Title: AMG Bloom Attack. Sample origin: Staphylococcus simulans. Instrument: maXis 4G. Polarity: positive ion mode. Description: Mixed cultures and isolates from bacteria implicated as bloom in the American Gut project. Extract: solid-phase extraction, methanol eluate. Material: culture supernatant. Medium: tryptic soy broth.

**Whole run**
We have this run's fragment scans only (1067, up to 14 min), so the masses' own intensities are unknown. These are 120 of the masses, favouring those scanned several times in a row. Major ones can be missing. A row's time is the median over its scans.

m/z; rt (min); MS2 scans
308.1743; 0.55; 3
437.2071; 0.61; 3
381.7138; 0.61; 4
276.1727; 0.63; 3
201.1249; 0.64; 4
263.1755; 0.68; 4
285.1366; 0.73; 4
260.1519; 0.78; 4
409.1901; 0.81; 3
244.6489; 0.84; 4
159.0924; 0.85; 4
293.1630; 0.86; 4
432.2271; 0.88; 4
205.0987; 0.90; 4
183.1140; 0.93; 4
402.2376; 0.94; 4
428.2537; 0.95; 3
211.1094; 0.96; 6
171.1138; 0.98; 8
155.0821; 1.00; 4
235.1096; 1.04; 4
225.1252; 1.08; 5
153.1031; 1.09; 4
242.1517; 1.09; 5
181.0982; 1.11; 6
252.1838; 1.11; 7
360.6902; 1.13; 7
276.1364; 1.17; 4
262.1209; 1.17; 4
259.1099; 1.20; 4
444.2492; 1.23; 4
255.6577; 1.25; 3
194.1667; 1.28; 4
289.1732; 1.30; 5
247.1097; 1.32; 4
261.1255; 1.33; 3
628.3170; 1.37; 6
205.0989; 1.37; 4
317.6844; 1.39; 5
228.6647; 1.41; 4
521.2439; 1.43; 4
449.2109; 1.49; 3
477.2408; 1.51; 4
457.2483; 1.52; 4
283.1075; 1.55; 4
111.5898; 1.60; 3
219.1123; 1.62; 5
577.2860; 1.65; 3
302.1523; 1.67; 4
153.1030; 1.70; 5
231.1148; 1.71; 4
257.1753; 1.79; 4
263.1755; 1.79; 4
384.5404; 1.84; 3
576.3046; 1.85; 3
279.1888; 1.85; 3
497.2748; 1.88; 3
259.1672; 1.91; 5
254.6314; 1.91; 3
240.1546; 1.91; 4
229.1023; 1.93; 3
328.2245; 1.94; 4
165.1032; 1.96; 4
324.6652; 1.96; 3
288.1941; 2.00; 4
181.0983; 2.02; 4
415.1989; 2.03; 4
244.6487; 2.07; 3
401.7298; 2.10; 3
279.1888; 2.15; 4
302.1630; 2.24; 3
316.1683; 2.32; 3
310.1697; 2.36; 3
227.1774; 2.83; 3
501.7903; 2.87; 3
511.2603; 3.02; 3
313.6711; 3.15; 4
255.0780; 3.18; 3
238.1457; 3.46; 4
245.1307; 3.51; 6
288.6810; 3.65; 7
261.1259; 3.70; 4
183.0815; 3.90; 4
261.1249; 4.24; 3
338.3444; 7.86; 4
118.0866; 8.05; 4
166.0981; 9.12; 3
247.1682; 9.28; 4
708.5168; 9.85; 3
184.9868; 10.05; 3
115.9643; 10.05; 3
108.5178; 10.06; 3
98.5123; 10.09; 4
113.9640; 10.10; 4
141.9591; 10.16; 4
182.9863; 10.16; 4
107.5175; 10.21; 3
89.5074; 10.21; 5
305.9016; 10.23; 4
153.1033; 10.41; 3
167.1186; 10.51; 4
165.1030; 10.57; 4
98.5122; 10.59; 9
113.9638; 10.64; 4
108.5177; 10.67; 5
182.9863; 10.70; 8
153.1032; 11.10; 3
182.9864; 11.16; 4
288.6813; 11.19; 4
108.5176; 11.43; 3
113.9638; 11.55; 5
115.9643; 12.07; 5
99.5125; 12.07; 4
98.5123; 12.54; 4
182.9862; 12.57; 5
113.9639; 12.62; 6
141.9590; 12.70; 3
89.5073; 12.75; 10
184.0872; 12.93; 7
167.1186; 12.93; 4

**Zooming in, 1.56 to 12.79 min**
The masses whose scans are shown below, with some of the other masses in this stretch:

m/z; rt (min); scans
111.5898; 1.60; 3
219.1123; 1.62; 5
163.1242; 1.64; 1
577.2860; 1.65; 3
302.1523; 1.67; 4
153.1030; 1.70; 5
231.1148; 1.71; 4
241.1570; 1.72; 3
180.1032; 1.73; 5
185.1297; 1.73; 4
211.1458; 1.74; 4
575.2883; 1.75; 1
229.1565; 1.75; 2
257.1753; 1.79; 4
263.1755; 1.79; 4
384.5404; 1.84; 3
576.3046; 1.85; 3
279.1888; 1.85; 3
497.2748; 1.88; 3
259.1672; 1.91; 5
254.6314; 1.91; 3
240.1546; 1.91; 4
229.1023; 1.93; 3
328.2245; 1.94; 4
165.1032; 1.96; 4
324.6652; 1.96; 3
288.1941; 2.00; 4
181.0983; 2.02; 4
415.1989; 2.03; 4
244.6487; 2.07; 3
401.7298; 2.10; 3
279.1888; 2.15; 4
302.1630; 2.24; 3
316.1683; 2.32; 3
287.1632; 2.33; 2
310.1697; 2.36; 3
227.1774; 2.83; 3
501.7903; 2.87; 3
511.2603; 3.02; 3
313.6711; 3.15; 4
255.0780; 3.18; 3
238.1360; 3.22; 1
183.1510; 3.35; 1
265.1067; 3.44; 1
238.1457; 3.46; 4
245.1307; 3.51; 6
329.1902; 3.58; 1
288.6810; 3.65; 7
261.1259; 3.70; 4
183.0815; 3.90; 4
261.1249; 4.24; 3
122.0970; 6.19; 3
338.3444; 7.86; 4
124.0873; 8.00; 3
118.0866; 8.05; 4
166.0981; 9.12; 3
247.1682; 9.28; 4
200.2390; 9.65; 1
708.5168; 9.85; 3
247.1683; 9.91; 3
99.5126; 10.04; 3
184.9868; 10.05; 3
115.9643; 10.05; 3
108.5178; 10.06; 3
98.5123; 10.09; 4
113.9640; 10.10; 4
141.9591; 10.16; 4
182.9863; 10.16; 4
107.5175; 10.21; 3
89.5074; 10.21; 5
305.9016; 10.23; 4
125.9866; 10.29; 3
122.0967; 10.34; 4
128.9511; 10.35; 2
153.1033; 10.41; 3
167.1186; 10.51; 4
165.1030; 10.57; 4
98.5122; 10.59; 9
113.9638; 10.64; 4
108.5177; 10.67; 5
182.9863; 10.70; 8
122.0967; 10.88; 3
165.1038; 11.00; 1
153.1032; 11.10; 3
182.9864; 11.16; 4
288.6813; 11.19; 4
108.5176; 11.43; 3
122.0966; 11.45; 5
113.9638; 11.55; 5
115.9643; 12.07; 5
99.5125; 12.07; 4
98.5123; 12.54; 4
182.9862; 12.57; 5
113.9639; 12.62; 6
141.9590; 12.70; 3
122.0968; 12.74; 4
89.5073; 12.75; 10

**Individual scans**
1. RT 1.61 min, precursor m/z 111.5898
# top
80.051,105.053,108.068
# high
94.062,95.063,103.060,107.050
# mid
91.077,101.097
No formula scored well. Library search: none.

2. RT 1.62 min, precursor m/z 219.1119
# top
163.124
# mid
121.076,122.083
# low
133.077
Best ion formula, uncertain: C12H15N2O2+. This scan alone may not settle the call. (p = 0.70).
Peaks: 163.124 C10H15N2+ loss of C2O2 | 133.077 C8H9N2+ loss of C4H6O2 | 121.076 C7H9N2+ loss of C5H6O2

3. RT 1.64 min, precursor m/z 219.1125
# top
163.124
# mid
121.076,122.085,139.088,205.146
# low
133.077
Best ion formula, uncertain: C12H15N2O2+. This scan alone may not settle the call. (p = 0.73).
Peaks: 163.124 C10H15N2+ loss of C2O2 | 139.088 C7H11N2O+ loss of C5H4O | 133.077 C8H9N2+ loss of C4H6O2 | 121.076 C7H9N2+ loss of C5H6O2

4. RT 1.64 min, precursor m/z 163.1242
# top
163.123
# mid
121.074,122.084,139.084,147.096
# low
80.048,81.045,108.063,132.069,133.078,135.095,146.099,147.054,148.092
Ion formula C10H15N2+; adduct and structure open. May be an in-source fragment.

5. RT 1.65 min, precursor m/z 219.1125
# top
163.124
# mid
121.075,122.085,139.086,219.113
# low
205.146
C12H15N2O2+; most likely C12H14N2O2 as [M+H]+. No structure assigned. This scan alone may not settle the call. (p = 0.70).
Peaks: 219.113 C12H15N2O2+ (precursor) | 163.124 C10H15N2+ loss of C2O2 | 139.086 C7H11N2O+ loss of C5H4O | 121.075 C7H9N2+ loss of C5H6O2

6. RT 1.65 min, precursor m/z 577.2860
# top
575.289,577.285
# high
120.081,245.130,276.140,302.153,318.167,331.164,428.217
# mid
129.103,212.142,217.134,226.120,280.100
Best ion formula, uncertain: C27H39N6O8+. What was isolated is the M+2 isotope of that ion. (p = 0.62)

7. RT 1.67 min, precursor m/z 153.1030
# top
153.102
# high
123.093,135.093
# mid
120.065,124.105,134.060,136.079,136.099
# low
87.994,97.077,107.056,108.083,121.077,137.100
C8H13N2O+; most likely C8H12N2O as [M+H]+. No structure assigned. This scan alone may not settle the call. (p = 0.93).
Candidates for C8H12N2O [M+H]+, with the chance of each: 2-(3,6-dimethylpyrazin-2-yl)ethanol, Cc1cnc(C)c(CCO)n1 0.18 | Cc1cnc(CCO)c(C)n1 (in silico) 0.05 | 2-(5,6-dimethylpyrazin-2-yl)ethanol, Cc1ncc(CCO)nc1C 0.03 | none of these 0.74
Peaks: 153.102 C8H13N2O+ (precursor) | 135.093 C8H11N2+ loss of H2O | 123.093 C7H11N2+ loss of CH2O | 121.077 C7H9N2+ loss of CH4O | 108.083 C7H10N+ loss of CH3NO | 97.077 C5H9N2+ loss of C3H4O

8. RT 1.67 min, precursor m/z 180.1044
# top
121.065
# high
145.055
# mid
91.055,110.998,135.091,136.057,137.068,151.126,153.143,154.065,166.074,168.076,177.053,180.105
Small ions: 91.055 C7H7+. Possible markers: 91.055 (benzyl or tropylium). No formula scored well. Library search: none.

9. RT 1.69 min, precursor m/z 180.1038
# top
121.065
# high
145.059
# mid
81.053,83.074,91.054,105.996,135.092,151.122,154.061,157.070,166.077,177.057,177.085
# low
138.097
Best ion formula, uncertain: C10H14NO2+. (p = 0.58).
Peaks: 121.065 C8H9O+ loss of C2H5NO | 91.054 C7H7+ loss of C3H7NO2

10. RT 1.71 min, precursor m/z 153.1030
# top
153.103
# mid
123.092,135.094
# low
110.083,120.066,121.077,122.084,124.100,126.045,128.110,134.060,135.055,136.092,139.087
Ion formula C8H13N2O+; adduct and structure open. This scan alone may not settle the call.

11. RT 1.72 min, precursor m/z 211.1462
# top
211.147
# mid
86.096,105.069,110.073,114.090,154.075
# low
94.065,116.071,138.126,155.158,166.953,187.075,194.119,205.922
[M+H]+ of C11H18N2O2; a weak lead is Cyclo(proline-leucine), CC(C)CC1NC(=O)C2CCCN2C1=O or something close to it. This scan alone may not settle the call. (p = 0.52).
Peaks: 211.147 C11H19N2O2+ (precursor) | 194.119 C11H16NO2+ loss of NH3 | 116.071 C5H10NO2+ loss of C6H9N | 114.090 C6H12NO+ loss of C5H7NO | 105.069 C8H9+ | 94.065 C6H8N+ | 86.096 C5H12N+

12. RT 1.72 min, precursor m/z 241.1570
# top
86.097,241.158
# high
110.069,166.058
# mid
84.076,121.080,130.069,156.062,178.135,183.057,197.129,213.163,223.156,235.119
Mass differences fit CO to 213.163. Small ions: 86.097 C5H12N+. Possible markers: 86.097 (leucine or isoleucine immonium). No formula scored well. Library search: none.

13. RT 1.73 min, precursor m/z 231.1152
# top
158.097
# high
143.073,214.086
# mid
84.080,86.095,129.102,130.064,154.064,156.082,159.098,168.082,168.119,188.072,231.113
C13H15N2O2+; most likely C13H14N2O2 as [M+H]+. No structure assigned. (p = 0.75).
Candidates for C13H14N2O2 [M+H]+, with the chance of each: Tetrahydroharman-3-carboxylic acid, CC1NC(C(=O)O)Cc2c1[nH]c1ccccc21 0.21 | none of these 0.79
Peaks: 231.113 C13H15N2O2+ (precursor) | 214.086 C13H12NO2+ loss of NH3 | 188.072 C11H10NO2+ loss of C2H5N | 168.082 C12H10N+ loss of CH5NO2 | 158.097 C11H12N+ loss of C2H3NO2 | 156.082 C11H10N+ loss of C2H5NO2 | 154.064 C11H8N+ loss of C2H7NO2 | 130.064 C9H8N+ | 84.080 C5H10N+

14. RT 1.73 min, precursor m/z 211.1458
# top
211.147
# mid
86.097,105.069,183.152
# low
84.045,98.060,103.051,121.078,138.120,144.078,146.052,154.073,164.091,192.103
[M+H]+ of C11H18N2O2; a weak lead is Cyclo(proline-leucine), CC(C)CC1NC(=O)C2CCCN2C1=O or something close to it. This scan alone may not settle the call. (p = 0.53).
Peaks: 211.147 C11H19N2O2+ (precursor) | 121.078 C7H9N2+ loss of C4H10O2 | 105.069 C8H9+ | 103.051 C3H7N2O2+ | 98.060 C5H8NO+ | 86.097 C5H12N+ | 84.045 C4H6NO+

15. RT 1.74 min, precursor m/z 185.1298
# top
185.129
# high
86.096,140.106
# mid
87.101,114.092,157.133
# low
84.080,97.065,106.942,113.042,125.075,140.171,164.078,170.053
C9H17N2O2+; most likely C9H16N2O2 as [M+H]+. No structure assigned. (p = 0.83).
Peaks: 185.129 C9H17N2O2+ (precursor) | 157.133 C8H17N2O+ loss of CO | 140.106 C8H14NO+ loss of CH3NO | 114.092 C6H12NO+ loss of C3H5NO | 97.065 C6H9O+ loss of C3H8N2O | 86.096 C5H12N+ loss of C4H5NO2 | 84.080 C5H10N+

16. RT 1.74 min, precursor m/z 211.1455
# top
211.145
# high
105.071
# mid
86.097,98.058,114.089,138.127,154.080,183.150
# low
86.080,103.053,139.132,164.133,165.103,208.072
Best ion formula, uncertain: C11H19N2O2+. (p = 0.69).
Peaks: 211.145 C11H19N2O2+ (precursor) | 183.150 C10H19N2O+ loss of CO | 165.103 C9H13N2O+ loss of C2H6O | 138.127 C9H16N+ loss of C2H3NO2 | 105.071 C8H9+ | 103.053 C8H7+ | 86.097 C5H12N+

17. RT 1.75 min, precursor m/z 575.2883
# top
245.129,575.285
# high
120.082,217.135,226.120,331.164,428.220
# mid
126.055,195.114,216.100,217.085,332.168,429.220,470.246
[M+H]+ of C27H38N6O8; probably NC(=O)CCC(NC(=O)C1CCCN1C(=O)C1CCCN1C(=O)C(N)Cc1ccccc1)C(=O)NC(CO)C(=O)O or a near isomer. (p = 0.75). Likely class: Polypeptides.
Peaks: 575.285 C27H39N6O8+ (precursor) | 470.246 C24H32N5O5+ | 245.129 C14H17N2O2+ | 226.120 C10H16N3O3+ | 217.135 C13H17N2O+ | 216.100 C8H14N3O4+ | 195.114 C10H15N2O2+ | 126.055 C6H8NO2+ | 120.082 C8H10N+

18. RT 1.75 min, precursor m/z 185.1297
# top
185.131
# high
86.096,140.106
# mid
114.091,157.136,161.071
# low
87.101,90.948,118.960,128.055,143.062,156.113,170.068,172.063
C9H17N2O2+; most likely C9H16N2O2 as [M+H]+. No structure assigned. (p = 0.81). Likely class: Carboxylic acids and derivatives.
Peaks: 185.131 C9H17N2O2+ (precursor) | 140.106 C8H14NO+ loss of CH3NO | 114.091 C6H12NO+ loss of C3H5NO | 86.096 C5H12N+ loss of C4H5NO2

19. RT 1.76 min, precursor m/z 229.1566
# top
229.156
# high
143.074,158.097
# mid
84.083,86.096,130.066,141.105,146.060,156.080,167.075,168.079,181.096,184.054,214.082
C11H21N2O3+; most likely C11H20N2O3 as [M+H]+. No structure assigned. This scan alone may not settle the call. (p = 0.74).
Peaks: 229.156 C11H21N2O3+ (precursor) | 181.096 C9H13N2O2+ | 158.097 C11H12N+ | 130.066 C9H8N+ | 86.096 C5H12N+ | 84.083 C5H10N+

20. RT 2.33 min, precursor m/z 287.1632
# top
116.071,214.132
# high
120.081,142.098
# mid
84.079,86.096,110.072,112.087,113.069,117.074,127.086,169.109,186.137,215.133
Small ions: 116.071 C5H10NO2+, 86.096 C5H12N+. No formula scored well. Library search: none.

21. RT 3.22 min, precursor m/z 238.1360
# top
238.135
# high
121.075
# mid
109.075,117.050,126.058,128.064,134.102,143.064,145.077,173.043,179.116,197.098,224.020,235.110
Tentative formulas, best first: C12H20N3S+, score 0.36; C15H16N3+, score 0.25. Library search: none.

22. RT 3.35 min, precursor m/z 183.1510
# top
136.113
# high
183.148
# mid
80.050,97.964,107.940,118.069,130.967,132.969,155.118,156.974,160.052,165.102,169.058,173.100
Best ion formula, uncertain: C10H19N2O+. May be an in-source fragment.

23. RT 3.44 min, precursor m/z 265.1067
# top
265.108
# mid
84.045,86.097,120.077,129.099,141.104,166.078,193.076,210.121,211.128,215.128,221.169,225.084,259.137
Small ions: 86.097 C5H12N+, 84.045 C4H6NO+. Possible markers: 86.097 (leucine or isoleucine immonium), 84.045 (glutamate or glutamine fragment). No formula scored well. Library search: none.

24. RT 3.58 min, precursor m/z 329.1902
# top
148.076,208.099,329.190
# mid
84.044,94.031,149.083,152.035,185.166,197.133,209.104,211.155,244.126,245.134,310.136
Tentative formulas, best first: C16H29N2O3S+, score 0.21. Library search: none.

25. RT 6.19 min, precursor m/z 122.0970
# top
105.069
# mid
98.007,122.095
Ion formula C8H12N+; adduct and structure open. (p = 1.00).
Peaks: 122.095 C8H12N+ (precursor) | 105.069 C8H9+ loss of NH3

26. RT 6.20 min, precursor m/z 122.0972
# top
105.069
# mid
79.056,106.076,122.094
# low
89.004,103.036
Ion formula C8H12N+; adduct and structure open. (p = 1.00). Likely class: Benzene and substituted derivatives.
Peaks: 105.069 C8H9+ loss of NH3 | 79.056 C6H7+ loss of C2H5N

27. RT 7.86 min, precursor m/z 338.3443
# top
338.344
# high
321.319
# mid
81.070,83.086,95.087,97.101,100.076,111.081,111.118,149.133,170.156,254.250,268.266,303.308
C22H44NO+; most likely C22H43NO as [M+H]+. No structure assigned. (p = 0.96). Likely class: Fatty Acyls.
Peaks: 338.344 C22H44NO+ (precursor) | 321.319 C22H41O+ loss of NH3 | 303.308 C22H39+ loss of H2O + NH3 | 268.266 C17H34NO+ loss of C5H10 | 254.250 C16H32NO+ loss of C6H12 | 170.156 C10H20NO+ | 149.133 C11H17+ | 111.118 C8H15+ | 111.081 C7H11O+ | 100.076 C5H10NO+ | 97.101 C7H13+ | 95.087 C7H11+ | 83.086 C6H11+ | 81.070 C6H9+

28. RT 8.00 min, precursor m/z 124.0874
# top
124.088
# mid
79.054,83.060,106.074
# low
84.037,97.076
Ion formula C6H10N3+; adduct and structure open. (p = 1.00).
Peaks: 124.088 C6H10N3+ (precursor) | 97.076 C5H9N2+ loss of HCN | 83.060 C4H7N2+ loss of C2H3N

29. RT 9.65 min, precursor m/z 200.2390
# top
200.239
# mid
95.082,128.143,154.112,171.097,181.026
Best ion formula, uncertain: C13H30N+. This scan alone may not settle the call.

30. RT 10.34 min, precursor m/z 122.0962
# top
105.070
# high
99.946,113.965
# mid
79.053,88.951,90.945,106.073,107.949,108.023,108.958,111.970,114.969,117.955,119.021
Ion formula C8H12N+; adduct and structure open. (p = 0.98).
Peaks: 105.070 C8H9+ loss of NH3 | 79.053 C6H7+ loss of C2H5N

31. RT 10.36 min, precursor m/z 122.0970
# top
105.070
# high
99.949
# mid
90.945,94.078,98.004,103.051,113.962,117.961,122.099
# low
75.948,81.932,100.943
Ion formula C8H12N+; adduct and structure open. (p = 0.98). Likely class: Benzene and substituted derivatives.
Peaks: 105.070 C8H9+ loss of NH3

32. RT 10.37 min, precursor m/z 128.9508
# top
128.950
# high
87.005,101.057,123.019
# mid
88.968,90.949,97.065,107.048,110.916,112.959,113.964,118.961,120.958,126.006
Best ion formula, uncertain: C2H3Cl2O2+. This scan alone may not settle the call. Much of the strong signal is not assigned to this ion.

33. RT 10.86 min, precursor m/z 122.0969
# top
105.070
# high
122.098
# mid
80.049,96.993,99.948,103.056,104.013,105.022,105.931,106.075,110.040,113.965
Ion formula C8H12N+; adduct and structure open. (p = 0.98). Likely class: Benzene and substituted derivatives.
Peaks: 122.098 C8H12N+ (precursor) | 105.070 C8H9+ loss of NH3 | 80.049 C5H6N+ loss of C3H6

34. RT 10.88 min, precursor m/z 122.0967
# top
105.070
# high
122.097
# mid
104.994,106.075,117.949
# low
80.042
Ion formula C8H12N+; adduct and structure open. (p = 1.00).
Peaks: 122.097 C8H12N+ (precursor) | 105.070 C8H9+ loss of NH3

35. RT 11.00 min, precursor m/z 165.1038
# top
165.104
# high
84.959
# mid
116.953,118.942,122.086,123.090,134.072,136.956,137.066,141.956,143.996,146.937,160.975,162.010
Best ion formula, uncertain: C9H13N2O+. This scan alone may not settle the call. Much of the strong signal is not assigned to this ion.

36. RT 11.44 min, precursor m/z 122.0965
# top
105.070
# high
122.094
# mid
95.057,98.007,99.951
Ion formula C8H12N+; adduct and structure open. (p = 1.00). Likely class: Benzene and substituted derivatives.
Peaks: 105.070 C8H9+ loss of NH3

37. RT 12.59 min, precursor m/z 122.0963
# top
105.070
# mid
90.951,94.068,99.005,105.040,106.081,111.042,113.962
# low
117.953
Ion formula C8H12N+; adduct and structure open. (p = 0.98). Likely class: Benzene and substituted derivatives.
Peaks: 105.070 C8H9+ loss of NH3

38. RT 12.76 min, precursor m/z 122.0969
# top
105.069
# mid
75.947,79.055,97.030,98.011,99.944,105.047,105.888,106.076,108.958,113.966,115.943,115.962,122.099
Ion formula C8H12N+; adduct and structure open. (p = 0.98).
Peaks: 105.069 C8H9+ loss of NH3 | 79.055 C6H7+ loss of C2H5N

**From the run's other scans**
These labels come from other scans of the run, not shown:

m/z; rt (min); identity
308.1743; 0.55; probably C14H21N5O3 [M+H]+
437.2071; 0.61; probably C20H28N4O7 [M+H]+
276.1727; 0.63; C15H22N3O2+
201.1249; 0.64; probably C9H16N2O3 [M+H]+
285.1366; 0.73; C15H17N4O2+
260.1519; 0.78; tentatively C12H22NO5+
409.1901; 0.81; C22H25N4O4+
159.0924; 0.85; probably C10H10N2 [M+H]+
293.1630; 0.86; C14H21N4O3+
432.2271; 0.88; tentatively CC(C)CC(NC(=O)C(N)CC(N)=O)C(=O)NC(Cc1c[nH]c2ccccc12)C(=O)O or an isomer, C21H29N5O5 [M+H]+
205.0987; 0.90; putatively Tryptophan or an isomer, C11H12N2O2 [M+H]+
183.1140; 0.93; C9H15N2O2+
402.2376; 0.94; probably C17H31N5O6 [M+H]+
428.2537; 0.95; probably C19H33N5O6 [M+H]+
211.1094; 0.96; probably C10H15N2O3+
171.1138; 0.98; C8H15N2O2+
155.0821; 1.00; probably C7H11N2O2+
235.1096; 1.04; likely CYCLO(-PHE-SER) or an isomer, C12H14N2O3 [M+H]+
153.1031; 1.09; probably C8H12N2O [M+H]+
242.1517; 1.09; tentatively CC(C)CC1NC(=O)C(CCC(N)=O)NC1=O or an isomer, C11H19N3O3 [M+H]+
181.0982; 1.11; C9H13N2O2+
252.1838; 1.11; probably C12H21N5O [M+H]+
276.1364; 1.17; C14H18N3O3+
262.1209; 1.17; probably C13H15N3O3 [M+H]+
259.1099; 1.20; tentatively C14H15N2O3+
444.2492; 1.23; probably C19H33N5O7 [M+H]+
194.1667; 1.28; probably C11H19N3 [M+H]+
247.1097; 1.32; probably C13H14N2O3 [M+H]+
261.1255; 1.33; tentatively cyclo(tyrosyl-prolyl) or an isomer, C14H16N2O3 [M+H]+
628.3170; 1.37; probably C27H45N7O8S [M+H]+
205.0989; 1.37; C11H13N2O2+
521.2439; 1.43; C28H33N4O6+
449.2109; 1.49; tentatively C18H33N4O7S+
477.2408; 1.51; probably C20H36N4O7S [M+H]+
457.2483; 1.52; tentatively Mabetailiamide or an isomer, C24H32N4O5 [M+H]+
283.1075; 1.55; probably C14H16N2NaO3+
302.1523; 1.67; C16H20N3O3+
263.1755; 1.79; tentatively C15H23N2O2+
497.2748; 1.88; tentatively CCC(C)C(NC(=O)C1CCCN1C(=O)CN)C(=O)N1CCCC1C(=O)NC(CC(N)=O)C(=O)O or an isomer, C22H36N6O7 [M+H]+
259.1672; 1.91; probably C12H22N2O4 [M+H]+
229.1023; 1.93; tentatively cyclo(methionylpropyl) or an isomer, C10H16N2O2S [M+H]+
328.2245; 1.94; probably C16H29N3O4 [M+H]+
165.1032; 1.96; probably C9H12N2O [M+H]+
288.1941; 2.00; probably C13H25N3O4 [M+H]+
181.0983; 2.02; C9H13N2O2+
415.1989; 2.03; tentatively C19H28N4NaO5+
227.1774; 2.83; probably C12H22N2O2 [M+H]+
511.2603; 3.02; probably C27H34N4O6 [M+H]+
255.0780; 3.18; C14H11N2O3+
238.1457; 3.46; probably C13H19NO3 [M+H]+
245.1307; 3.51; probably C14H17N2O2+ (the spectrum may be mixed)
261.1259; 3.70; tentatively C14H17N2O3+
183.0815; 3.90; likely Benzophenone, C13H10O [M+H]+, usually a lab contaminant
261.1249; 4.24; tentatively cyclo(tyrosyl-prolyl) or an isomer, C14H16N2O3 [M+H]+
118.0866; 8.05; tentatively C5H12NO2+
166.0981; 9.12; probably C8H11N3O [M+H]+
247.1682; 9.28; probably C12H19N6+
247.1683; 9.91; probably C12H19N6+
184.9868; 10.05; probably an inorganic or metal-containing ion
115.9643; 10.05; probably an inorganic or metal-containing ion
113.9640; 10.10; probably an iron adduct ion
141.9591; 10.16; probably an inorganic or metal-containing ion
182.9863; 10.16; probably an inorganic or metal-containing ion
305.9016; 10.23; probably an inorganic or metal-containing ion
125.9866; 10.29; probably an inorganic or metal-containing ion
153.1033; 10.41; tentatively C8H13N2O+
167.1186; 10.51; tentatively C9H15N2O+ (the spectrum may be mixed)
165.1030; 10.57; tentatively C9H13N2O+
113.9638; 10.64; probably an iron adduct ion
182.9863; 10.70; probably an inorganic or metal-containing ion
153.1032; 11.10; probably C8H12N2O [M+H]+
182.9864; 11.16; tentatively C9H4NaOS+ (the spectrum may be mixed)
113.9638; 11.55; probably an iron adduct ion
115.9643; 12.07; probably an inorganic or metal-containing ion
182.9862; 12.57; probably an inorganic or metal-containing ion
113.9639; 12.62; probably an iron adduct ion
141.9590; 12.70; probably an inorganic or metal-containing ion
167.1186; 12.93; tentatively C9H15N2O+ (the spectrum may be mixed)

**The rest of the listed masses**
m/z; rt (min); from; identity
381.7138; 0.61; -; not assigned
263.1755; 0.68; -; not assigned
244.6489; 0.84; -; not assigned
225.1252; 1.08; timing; probably [M+H-NH3]+ of the molecule that gives 242.1517 (tentatively CC(C)CC1NC(=O)C(CCC(N)=O)NC1=O or an isomer)
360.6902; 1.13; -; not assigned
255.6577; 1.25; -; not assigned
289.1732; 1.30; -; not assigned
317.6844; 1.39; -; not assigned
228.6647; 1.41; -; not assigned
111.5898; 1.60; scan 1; not assigned
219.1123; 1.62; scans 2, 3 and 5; probably C12H14N2O2 [M+H]+
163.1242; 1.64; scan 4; probably C10H15N2+
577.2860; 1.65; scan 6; perhaps an isotope peak of C27H39N6O8+
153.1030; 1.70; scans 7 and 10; probably C8H12N2O [M+H]+
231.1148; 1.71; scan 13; probably C13H14N2O2 [M+H]+
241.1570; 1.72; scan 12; not assigned
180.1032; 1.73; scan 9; tentatively C10H14NO2+
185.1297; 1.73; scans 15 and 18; probably C9H16N2O2 [M+H]+
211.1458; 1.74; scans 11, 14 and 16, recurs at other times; tentatively Cyclo(proline-leucine) or an isomer, C11H18N2O2 [M+H]+ (perhaps background, or a peak's tail)
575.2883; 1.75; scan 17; likely NC(=O)CCC(NC(=O)C1CCCN1C(=O)C1CCCN1C(=O)C(N)Cc1ccccc1)C(=O)NC(CO)C(=O)O or an isomer, C27H38N6O8 [M+H]+
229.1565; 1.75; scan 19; probably C11H20N2O3 [M+H]+
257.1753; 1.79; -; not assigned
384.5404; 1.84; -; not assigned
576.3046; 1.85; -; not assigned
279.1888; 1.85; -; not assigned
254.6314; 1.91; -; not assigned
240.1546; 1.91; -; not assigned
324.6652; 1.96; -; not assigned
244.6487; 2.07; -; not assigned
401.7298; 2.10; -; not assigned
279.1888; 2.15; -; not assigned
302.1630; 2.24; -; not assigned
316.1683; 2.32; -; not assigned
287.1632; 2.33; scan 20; not assigned
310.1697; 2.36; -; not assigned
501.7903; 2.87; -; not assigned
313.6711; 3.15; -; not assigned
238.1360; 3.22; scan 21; not assigned
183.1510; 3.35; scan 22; tentatively C10H19N2O+
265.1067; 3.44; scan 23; not assigned
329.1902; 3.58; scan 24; not assigned
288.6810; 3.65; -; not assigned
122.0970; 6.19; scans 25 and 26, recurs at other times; C8H12N+ (perhaps background, or a peak's tail)
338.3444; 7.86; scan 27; probably C22H43NO [M+H]+
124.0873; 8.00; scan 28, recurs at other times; C6H10N3+ (perhaps background, or a peak's tail)
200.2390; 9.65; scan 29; tentatively C13H30N+
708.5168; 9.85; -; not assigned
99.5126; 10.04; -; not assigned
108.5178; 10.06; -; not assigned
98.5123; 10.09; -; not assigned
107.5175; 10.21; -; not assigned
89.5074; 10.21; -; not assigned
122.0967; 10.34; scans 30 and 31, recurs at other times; C8H12N+ (perhaps background, or a peak's tail)
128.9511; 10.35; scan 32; tentatively C2H3Cl2O2+ (the spectrum may be mixed)
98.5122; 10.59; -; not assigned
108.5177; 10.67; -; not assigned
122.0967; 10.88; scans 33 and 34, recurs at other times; C8H12N+ (perhaps background, or a peak's tail)
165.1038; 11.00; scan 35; tentatively C9H13N2O+ (the spectrum may be mixed)
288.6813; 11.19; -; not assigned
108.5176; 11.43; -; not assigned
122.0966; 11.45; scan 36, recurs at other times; C8H12N+ (perhaps background, or a peak's tail)
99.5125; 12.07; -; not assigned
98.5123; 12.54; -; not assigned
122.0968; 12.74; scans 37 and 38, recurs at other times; C8H12N+ (perhaps background, or a peak's tail)
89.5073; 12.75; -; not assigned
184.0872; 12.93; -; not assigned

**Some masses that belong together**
- At 1.09 min, 2 masses probably come from one molecule, tentatively CC(C)CC1NC(=O)C(CCC(N)=O)NC1=O or an isomer (C11H19N3O3): 242.1517 [M+H]+ and 225.1252 [M+H-NH3]+.